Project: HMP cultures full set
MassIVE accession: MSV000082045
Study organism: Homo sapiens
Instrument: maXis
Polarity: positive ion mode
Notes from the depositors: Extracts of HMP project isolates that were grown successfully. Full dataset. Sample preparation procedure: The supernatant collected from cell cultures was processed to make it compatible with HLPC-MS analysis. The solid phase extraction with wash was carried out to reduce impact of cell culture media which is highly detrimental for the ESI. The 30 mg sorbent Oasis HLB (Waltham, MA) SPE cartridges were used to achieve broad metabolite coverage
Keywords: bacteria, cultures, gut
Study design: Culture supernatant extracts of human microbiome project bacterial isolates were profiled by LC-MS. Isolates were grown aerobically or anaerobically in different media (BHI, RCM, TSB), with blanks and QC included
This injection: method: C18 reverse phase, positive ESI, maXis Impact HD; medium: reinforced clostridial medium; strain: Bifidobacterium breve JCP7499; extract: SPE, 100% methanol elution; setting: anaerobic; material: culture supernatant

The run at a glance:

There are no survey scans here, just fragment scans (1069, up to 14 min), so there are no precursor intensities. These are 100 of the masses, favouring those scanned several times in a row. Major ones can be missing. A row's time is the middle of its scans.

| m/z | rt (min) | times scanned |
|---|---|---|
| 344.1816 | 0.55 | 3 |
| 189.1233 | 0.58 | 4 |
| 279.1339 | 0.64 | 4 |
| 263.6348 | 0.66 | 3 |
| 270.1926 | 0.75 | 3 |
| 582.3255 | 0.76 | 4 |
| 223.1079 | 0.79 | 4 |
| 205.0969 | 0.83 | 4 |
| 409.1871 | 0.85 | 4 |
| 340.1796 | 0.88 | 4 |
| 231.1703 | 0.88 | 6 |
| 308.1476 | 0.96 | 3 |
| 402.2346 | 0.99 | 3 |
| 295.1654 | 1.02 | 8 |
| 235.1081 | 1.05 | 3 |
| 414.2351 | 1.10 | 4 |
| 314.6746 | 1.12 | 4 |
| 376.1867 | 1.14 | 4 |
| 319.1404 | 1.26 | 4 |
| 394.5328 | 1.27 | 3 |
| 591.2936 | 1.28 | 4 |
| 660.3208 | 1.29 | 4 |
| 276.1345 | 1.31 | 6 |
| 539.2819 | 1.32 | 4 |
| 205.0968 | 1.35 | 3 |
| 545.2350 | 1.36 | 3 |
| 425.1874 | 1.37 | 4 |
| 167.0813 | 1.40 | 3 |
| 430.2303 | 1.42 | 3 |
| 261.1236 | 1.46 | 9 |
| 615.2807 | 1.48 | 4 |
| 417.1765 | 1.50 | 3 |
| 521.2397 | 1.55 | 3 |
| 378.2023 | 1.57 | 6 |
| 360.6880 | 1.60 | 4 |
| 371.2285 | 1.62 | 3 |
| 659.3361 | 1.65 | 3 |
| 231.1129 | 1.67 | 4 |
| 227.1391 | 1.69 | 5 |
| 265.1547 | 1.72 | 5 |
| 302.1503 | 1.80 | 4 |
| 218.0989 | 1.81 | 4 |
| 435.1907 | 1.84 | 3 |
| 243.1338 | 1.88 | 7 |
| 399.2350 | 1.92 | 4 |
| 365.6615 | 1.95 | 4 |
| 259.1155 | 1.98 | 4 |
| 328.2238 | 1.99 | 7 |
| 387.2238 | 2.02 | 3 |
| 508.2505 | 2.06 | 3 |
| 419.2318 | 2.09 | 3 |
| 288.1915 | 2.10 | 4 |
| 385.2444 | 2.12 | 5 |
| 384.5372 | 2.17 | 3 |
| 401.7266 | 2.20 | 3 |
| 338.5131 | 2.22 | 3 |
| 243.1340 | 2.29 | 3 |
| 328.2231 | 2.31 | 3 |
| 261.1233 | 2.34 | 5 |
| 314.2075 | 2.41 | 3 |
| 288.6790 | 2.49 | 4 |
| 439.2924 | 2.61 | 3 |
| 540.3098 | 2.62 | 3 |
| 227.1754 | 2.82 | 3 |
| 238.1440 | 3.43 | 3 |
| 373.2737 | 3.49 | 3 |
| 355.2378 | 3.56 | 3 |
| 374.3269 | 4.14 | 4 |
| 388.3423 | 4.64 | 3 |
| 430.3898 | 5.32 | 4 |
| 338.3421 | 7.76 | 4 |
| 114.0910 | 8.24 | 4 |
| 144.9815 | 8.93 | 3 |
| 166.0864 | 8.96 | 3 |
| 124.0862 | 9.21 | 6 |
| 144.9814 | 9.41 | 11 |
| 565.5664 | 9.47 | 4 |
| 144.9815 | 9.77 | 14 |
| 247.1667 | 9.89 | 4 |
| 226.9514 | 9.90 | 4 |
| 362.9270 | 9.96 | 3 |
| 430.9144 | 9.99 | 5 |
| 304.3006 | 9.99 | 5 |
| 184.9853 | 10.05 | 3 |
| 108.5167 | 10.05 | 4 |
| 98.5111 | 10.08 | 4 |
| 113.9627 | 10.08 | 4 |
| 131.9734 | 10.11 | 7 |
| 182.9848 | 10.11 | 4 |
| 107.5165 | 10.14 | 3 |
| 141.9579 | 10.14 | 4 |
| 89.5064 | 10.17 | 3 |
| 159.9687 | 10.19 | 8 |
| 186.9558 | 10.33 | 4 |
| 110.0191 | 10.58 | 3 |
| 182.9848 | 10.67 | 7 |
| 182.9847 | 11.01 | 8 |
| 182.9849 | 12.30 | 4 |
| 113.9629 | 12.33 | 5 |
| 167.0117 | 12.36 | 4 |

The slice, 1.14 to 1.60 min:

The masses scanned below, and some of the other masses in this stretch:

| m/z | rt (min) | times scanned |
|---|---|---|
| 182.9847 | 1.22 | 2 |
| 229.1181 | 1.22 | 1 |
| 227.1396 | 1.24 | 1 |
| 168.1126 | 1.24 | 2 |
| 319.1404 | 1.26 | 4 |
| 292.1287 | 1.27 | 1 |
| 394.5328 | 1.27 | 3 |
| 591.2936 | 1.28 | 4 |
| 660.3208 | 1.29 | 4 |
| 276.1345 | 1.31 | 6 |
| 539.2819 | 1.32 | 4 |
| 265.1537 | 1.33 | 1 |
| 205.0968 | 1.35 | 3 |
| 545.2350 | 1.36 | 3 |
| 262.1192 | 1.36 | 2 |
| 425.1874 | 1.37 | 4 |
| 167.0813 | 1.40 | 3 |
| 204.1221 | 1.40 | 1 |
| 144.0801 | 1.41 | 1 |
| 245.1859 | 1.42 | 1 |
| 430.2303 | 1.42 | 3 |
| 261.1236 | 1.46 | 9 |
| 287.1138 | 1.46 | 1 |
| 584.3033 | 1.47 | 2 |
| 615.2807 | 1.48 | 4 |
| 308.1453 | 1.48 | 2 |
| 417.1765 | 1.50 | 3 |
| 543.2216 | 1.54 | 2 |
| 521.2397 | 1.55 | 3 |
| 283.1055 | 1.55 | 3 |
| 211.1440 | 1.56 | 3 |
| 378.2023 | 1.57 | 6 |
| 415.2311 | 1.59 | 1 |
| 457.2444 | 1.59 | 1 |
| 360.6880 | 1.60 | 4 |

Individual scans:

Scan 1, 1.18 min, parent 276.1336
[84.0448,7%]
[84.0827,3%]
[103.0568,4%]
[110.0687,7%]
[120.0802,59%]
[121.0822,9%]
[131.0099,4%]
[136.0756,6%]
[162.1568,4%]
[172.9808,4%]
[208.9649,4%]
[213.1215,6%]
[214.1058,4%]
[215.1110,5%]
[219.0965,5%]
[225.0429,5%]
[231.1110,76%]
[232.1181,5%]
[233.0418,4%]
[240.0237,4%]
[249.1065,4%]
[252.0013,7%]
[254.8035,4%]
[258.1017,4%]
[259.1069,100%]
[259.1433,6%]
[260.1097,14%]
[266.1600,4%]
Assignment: Tentatively Cyclo(S-Phe-S-Gln), NC(=O)CCC1NC(=O)C(Cc2ccccc2)NC1=O or a related isomer (C14H17N3O3, [M+H]+). (p = 0.61). Likely class: Carboxylic acids and derivatives.
Peaks: 259.1069 C14H15N2O3+ (loss of NH3) | 231.1110 C13H15N2O2+ (loss of CH3NO) | 136.0756 C8H10NO+ (loss of C6H8N2O2) | 120.0802 C8H10N+ (loss of C6H8N2O3) | 84.0448 C4H6NO+ (loss of C10H12N2O2)

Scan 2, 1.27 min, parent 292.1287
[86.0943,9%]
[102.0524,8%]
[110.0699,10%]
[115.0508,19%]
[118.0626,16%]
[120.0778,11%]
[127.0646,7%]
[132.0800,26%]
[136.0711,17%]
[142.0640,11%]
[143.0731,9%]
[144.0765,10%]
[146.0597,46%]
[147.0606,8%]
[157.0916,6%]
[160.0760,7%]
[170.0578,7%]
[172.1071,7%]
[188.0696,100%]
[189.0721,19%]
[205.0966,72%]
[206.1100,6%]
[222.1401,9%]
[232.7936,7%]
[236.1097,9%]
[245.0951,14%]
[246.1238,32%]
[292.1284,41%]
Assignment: [M+H]+ of C14H17N3O4; probably NC(CO)C(=O)NC(Cc1c[nH]c2ccccc12)C(=O)O or a near isomer. (p = 0.71). Likely class: Carboxylic acids and derivatives.
Peaks: 292.1284 C14H18N3O4+ precursor | 246.1238 C13H16N3O2+ (loss of CH2O2) | 205.0966 C11H13N2O2+ (loss of C3H5NO2) | 188.0696 C11H10NO2+ (loss of C3H8N2O2) | 172.1071 C7H14N3O2+ (loss of C7H4O2) | 146.0597 C9H8NO+ (loss of C5H10N2O3) | 144.0765 C5H10N3O2+ (loss of C9H8O2) | 142.0640 C10H8N+ (loss of C4H10N2O4) | 136.0711 C3H10N3O3+ (loss of C11H8O) | 132.0800 C9H10N+ (loss of C5H8N2O4) | 110.0699 C5H8N3+ (loss of C9H10O4)

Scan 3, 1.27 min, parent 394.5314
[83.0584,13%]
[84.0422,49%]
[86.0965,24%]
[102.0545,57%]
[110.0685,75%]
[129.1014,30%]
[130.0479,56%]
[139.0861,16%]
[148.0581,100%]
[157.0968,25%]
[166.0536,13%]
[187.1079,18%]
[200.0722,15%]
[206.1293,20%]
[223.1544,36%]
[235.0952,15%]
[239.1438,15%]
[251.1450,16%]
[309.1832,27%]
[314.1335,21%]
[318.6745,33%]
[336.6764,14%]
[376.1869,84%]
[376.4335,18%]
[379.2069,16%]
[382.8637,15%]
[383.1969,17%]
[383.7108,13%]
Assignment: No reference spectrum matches. Formula: undetermined. Low-mass fragments fit 139.0861 C7H11N2O+, 102.0545 C4H8NO2+, 86.0965 C5H12N+.

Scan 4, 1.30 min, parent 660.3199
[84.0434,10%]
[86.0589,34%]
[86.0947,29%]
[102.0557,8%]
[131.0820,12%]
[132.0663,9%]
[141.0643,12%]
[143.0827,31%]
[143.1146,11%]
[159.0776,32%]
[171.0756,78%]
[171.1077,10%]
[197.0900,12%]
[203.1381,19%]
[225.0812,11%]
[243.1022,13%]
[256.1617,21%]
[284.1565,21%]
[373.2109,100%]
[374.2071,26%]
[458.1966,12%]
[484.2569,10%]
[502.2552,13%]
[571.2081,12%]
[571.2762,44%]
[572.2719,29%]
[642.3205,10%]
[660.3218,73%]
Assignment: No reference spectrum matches. Formula: undetermined. Low-mass fragments fit 171.0756 C7H11N2O3+, 141.0643 C6H9N2O2+, 86.0589 C4H8NO+, 84.0434 C4H6NO+.

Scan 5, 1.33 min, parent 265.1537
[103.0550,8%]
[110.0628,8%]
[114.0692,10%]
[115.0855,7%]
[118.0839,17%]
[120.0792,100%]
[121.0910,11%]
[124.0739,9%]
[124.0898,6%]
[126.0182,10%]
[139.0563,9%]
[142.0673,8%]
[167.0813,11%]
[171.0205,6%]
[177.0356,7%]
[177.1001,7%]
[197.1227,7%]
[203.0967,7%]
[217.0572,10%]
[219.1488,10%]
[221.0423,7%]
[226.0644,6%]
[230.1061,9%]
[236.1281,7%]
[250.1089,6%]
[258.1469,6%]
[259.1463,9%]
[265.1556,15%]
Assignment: Likely formula C14H20N2O3 ([M+H]+, ion C14H21N2O3+). (p = 0.79). Likely class: Carboxylic acids and derivatives.
Peaks: 265.1556 C14H21N2O3+ precursor | 236.1281 C13H18NO3+ (loss of CH3N) | 219.1488 C13H19N2O+ (loss of CH2O2) | 167.0813 C8H11N2O2+ (loss of C6H10O) | 126.0182 C5H4NO3+ (loss of C9H17N) | 120.0792 C8H10N+ (loss of C6H11NO3) | 115.0855 C5H11N2O+ (loss of C9H10O2)

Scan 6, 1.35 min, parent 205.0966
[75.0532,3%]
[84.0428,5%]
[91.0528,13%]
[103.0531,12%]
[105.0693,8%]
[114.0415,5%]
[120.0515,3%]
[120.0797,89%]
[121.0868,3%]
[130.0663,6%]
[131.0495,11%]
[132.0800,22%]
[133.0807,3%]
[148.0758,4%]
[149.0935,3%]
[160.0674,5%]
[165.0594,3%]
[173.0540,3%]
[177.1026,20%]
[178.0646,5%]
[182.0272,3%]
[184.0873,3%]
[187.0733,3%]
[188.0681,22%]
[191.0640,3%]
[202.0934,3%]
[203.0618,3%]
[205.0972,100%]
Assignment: Tentatively O=C1CNC(=O)C(Cc2ccccc2)N1 or a related isomer (C11H12N2O2, [M+H]+). (p = 0.52). Likely class: Carboxylic acids and derivatives. This scan alone may not settle the call.
Peaks: 205.0972 C11H13N2O2+ precursor | 148.0758 C9H10NO+ (loss of C2H3NO) | 132.0800 C9H10N+ (loss of C2H3NO2) | 131.0495 C9H7O+ (loss of C2H6N2O) | 120.0797 C8H10N+ (loss of C3H3NO2) | 105.0693 C8H9+ (loss of C3H4N2O2) | 103.0531 C8H7+ (loss of C3H6N2O2)

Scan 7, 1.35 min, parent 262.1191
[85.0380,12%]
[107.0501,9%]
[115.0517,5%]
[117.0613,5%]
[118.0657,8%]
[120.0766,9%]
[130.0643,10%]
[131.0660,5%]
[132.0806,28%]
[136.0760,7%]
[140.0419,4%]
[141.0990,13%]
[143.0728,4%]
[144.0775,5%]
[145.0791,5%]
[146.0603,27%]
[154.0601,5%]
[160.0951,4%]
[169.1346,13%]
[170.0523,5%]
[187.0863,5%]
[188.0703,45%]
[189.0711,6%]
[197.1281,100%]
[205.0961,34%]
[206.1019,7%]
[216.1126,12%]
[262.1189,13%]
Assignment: Best ion formula, uncertain: C13H16N3O3+. This scan alone may not settle the call. (p = 0.79).
Peaks: 262.1189 C13H16N3O3+ precursor | 216.1126 C12H14N3O+ (loss of CH2O2) | 205.0961 C11H13N2O2+ (loss of C2H3NO) | 188.0703 C11H10NO2+ (loss of C2H6N2O) | 187.0863 C11H11N2O+ (loss of C2H5NO2) | 154.0601 C6H8N3O2+ (loss of C7H8O) | 146.0603 C9H8NO+ (loss of C4H8N2O2) | 136.0760 C8H10NO+ (loss of C5H6N2O2) | 132.0806 C9H10N+ (loss of C4H6N2O3) | 130.0643 C9H8N+ (loss of C4H8N2O3) | 120.0766 C3H10N3O2+ (loss of C10H6O)

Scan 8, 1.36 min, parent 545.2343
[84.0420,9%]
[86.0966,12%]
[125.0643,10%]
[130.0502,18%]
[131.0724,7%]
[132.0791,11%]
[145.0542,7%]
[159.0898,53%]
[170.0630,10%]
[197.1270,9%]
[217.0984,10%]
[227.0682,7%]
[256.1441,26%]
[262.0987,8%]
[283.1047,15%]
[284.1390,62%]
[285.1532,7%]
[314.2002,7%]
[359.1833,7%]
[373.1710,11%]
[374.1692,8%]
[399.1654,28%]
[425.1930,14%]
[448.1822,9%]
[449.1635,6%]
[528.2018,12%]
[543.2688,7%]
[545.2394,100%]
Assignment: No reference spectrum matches. Formula: undetermined. Low-mass fragments fit 86.0966 C5H12N+.

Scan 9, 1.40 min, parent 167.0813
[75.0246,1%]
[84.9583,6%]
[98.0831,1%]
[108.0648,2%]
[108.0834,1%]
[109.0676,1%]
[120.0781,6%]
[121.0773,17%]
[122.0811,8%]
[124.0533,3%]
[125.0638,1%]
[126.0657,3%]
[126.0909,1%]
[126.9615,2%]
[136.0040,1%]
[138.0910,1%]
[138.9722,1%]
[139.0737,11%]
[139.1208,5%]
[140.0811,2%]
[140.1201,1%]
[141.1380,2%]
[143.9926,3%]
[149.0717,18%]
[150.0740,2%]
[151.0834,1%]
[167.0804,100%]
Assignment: Ion formula C8H11N2O2+; adduct and structure open. This scan alone may not settle the call.

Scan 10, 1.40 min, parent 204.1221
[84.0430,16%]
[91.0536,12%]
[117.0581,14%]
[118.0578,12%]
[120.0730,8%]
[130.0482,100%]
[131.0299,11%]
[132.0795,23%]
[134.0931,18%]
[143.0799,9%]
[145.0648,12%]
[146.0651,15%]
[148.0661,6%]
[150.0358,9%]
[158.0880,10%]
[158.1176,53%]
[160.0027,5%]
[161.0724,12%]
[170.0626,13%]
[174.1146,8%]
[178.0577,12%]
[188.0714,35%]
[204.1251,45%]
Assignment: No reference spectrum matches. Formula: undetermined. Low-mass fragments fit 158.1176 C8H16NO2+.

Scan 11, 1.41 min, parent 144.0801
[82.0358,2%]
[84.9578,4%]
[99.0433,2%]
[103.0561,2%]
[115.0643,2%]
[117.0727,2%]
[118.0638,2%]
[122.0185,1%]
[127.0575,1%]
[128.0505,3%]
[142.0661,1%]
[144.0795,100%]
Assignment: Ion formula C10H10N+; adduct and structure open. This scan alone may not settle the call.

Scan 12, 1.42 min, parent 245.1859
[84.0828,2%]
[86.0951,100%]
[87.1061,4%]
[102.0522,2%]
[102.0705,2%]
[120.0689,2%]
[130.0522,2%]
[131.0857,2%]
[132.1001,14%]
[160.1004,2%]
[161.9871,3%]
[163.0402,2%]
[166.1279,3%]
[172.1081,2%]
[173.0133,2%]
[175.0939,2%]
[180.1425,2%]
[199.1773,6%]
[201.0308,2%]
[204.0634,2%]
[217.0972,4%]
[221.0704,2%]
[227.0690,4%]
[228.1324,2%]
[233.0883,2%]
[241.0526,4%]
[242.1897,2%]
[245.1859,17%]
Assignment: Likely formula C12H24N2O3 ([M+H]+, ion C12H25N2O3+). (p = 0.84). Likely class: Carboxylic acids and derivatives. This scan alone may not settle the call.
Ranked candidates for C12H24N2O3 [M+H]+: Leucylleucine, CC(C)CC(N)C(=O)NC(CC(C)C)C(=O)O 23% | H-Leu-Ile-OH, CCC(C)C(NC(=O)C(N)CC(C)C)C(=O)O 5% | not listed 72%
Peaks: 245.1859 C12H25N2O3+ precursor | 86.0951 C5H12N+ (loss of C7H13NO3)

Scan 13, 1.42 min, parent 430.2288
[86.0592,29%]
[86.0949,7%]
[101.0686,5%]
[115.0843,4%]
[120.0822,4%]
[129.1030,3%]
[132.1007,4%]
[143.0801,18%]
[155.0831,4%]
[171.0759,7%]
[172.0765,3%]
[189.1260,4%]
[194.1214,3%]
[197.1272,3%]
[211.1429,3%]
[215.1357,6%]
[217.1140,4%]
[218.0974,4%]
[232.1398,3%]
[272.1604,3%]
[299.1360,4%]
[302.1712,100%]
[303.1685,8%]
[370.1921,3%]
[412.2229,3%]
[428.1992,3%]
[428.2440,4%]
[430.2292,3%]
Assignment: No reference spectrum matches. Formula: undetermined. Low-mass fragments fit 143.0801 C6H11N2O2+, 86.0592 C4H8NO+.

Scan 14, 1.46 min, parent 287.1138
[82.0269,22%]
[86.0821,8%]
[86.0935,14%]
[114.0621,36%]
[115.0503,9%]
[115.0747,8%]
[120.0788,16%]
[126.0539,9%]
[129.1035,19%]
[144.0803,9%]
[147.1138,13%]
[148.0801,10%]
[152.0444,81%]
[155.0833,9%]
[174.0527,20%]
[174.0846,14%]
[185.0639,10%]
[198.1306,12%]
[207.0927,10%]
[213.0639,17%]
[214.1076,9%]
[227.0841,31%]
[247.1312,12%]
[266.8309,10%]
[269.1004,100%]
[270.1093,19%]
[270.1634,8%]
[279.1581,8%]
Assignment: Best ion formula, uncertain: C14H15N4O3+.

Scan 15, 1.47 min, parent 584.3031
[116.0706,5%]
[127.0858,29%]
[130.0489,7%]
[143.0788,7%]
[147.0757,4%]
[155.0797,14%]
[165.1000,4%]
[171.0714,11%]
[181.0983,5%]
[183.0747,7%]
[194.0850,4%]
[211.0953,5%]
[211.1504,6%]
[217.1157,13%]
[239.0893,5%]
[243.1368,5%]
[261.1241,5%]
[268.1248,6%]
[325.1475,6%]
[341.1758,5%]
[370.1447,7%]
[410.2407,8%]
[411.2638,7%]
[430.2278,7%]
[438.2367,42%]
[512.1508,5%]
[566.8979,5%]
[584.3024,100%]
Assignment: Likely formula C25H41N7O9 ([M+H]+, ion C25H42N7O9+). This scan alone may not settle the call. (p = 0.74).
Peaks: 584.3024 C25H42N7O9+ precursor | 438.2367 C23H30N6O3+• | 430.2278 C18H32N5O7+ (loss of C7H10N2O2) | 370.1447 C13H20N7O6+ | 341.1758 C10H25N6O7+ | 268.1248 C7H18N5O6+ | 261.1241 C17H15N3+• | 243.1368 C16H19O2+ | 239.0893 C12H15O5+ | 211.0953 C11H15O4+ | 183.0747 C8H11N2O3+ | 165.1000 C7H11N5+• | 155.0797 C5H9N5O+• | 147.0757 C5H11N2O3+ | 130.0489 C5H8NO3+ | 127.0858 C6H11N2O+ | 116.0706 C5H10NO2+

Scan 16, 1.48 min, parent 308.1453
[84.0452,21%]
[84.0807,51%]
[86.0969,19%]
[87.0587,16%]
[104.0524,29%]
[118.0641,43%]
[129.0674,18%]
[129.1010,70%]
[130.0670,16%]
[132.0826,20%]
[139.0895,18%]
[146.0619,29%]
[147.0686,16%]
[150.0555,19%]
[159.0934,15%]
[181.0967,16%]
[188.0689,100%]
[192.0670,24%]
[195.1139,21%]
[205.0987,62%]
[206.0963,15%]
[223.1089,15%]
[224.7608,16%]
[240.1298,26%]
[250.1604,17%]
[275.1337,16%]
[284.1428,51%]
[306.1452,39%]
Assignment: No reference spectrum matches. Formula: undetermined. Low-mass fragments fit 118.0641 C8H8N+, 86.0969 C5H12N+, 84.0807 C5H10N+.

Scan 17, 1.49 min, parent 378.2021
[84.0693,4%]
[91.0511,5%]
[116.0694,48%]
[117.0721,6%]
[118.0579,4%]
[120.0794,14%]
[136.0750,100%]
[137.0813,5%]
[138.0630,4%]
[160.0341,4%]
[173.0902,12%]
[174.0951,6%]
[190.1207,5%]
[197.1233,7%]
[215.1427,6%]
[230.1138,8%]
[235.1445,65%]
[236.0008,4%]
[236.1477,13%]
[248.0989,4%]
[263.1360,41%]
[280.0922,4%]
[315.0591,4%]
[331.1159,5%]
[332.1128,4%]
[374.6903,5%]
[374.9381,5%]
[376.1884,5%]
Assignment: Tentatively Tyr-Val-Pro, CC(C)C(NC(=O)C(N)Cc1ccc(O)cc1)C(=O)N1CCCC1C(=O)O or a related isomer (C19H27N3O5, [M+H]+). (p = 0.50). Likely class: Carboxylic acids and derivatives. This scan alone may not settle the call.
Ranked candidates for C19H27N3O5 [M+H]+: Tyr-Val-Pro, CC(C)C(NC(=O)C(N)Cc1ccc(O)cc1)C(=O)N1CCCC1C(=O)O 20% | Val-Tyr-Pro, CC(C)C(N)C(=O)NC(Cc1ccc(O)cc1)C(=O)N1CCCC1C(=O)O 7% | not listed 73%
Peaks: 280.0922 C12H14N3O5+ (loss of C7H14) | 215.1427 C15H19O+ (loss of C4H9N3O4) | 160.0341 C4H6N3O4+ | 136.0750 C8H10NO+ | 120.0794 C8H10N+ | 116.0694 C5H10NO2+

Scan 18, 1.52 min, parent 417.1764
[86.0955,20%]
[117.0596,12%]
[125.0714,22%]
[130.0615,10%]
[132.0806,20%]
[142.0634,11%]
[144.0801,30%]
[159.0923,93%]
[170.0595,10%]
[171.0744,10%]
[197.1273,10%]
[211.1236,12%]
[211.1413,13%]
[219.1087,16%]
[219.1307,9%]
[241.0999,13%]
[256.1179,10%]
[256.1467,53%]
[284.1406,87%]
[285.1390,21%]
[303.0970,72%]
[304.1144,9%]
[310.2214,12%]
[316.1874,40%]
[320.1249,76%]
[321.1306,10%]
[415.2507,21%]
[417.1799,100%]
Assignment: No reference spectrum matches. Formula: undetermined. Low-mass fragments fit 144.0801 C10H10N+, 132.0806 C9H10N+, 86.0955 C5H12N+.

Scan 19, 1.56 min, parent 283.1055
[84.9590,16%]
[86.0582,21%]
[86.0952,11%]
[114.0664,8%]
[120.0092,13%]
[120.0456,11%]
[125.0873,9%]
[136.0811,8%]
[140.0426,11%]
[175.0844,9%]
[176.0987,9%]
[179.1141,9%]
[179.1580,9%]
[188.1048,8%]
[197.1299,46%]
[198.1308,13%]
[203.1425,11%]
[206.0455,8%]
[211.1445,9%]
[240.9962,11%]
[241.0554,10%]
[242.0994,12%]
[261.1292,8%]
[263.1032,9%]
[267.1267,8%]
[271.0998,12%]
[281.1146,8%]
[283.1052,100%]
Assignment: Ion formula C14H16N2NaO3+; adduct and structure open. This ion alone may not settle the call.

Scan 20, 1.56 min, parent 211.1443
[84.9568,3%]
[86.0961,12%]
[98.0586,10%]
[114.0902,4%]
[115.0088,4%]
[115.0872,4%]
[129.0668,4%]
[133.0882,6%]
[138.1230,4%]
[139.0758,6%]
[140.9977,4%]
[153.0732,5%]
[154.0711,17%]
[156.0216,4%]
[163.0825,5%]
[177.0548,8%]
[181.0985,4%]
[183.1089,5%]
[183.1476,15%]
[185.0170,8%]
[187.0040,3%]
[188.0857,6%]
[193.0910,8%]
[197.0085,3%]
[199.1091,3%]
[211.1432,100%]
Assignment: Best ion formula, uncertain: C11H19N2O2+.

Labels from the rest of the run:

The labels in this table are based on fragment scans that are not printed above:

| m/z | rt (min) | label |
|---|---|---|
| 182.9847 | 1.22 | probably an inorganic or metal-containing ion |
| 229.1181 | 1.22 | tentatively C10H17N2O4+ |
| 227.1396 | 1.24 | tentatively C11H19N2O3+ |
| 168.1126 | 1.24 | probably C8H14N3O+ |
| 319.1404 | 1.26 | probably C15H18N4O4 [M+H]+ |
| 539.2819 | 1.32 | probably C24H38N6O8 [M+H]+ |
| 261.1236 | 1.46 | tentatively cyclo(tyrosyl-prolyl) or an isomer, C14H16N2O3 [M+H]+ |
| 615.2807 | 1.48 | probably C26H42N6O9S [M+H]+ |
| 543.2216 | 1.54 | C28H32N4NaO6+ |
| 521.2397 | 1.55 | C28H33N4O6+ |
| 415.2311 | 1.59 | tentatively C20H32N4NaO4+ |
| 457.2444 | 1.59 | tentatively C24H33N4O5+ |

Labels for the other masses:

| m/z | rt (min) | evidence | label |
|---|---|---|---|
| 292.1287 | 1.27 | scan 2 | likely NC(CO)C(=O)NC(Cc1c[nH]c2ccccc12)C(=O)O or an isomer, C14H17N3O4 [M+H]+ |
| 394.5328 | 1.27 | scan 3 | unknown |
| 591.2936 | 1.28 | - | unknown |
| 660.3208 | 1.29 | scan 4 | unknown |
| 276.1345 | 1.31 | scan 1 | tentatively Cyclo(S-Phe-S-Gln) or an isomer, C14H17N3O3 [M+H]+ |
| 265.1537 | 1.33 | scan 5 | probably C14H20N2O3 [M+H]+ |
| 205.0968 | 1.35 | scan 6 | tentatively O=C1CNC(=O)C(Cc2ccccc2)N1 or an isomer, C11H12N2O2 [M+H]+ |
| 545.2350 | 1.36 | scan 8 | unknown |
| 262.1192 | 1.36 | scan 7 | tentatively C13H16N3O3+ |
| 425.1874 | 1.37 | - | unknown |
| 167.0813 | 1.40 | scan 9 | probably C8H11N2O2+ |
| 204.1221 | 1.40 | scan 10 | unknown |
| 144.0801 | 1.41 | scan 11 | probably C10H10N+ |
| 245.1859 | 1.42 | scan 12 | probably C12H24N2O3 [M+H]+ |
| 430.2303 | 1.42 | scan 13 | unknown |
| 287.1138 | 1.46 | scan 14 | tentatively C14H15N4O3+ |
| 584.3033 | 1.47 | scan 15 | probably C25H41N7O9 [M+H]+ |
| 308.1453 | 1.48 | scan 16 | unknown |
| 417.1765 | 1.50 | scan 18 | unknown |
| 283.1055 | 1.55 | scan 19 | probably C14H16N2NaO3+ |
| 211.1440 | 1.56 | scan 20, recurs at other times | tentatively C11H19N2O2+ (perhaps background, or a peak's tail) |
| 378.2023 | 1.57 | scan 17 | tentatively Tyr-Val-Pro or an isomer, C19H27N3O5 [M+H]+ |
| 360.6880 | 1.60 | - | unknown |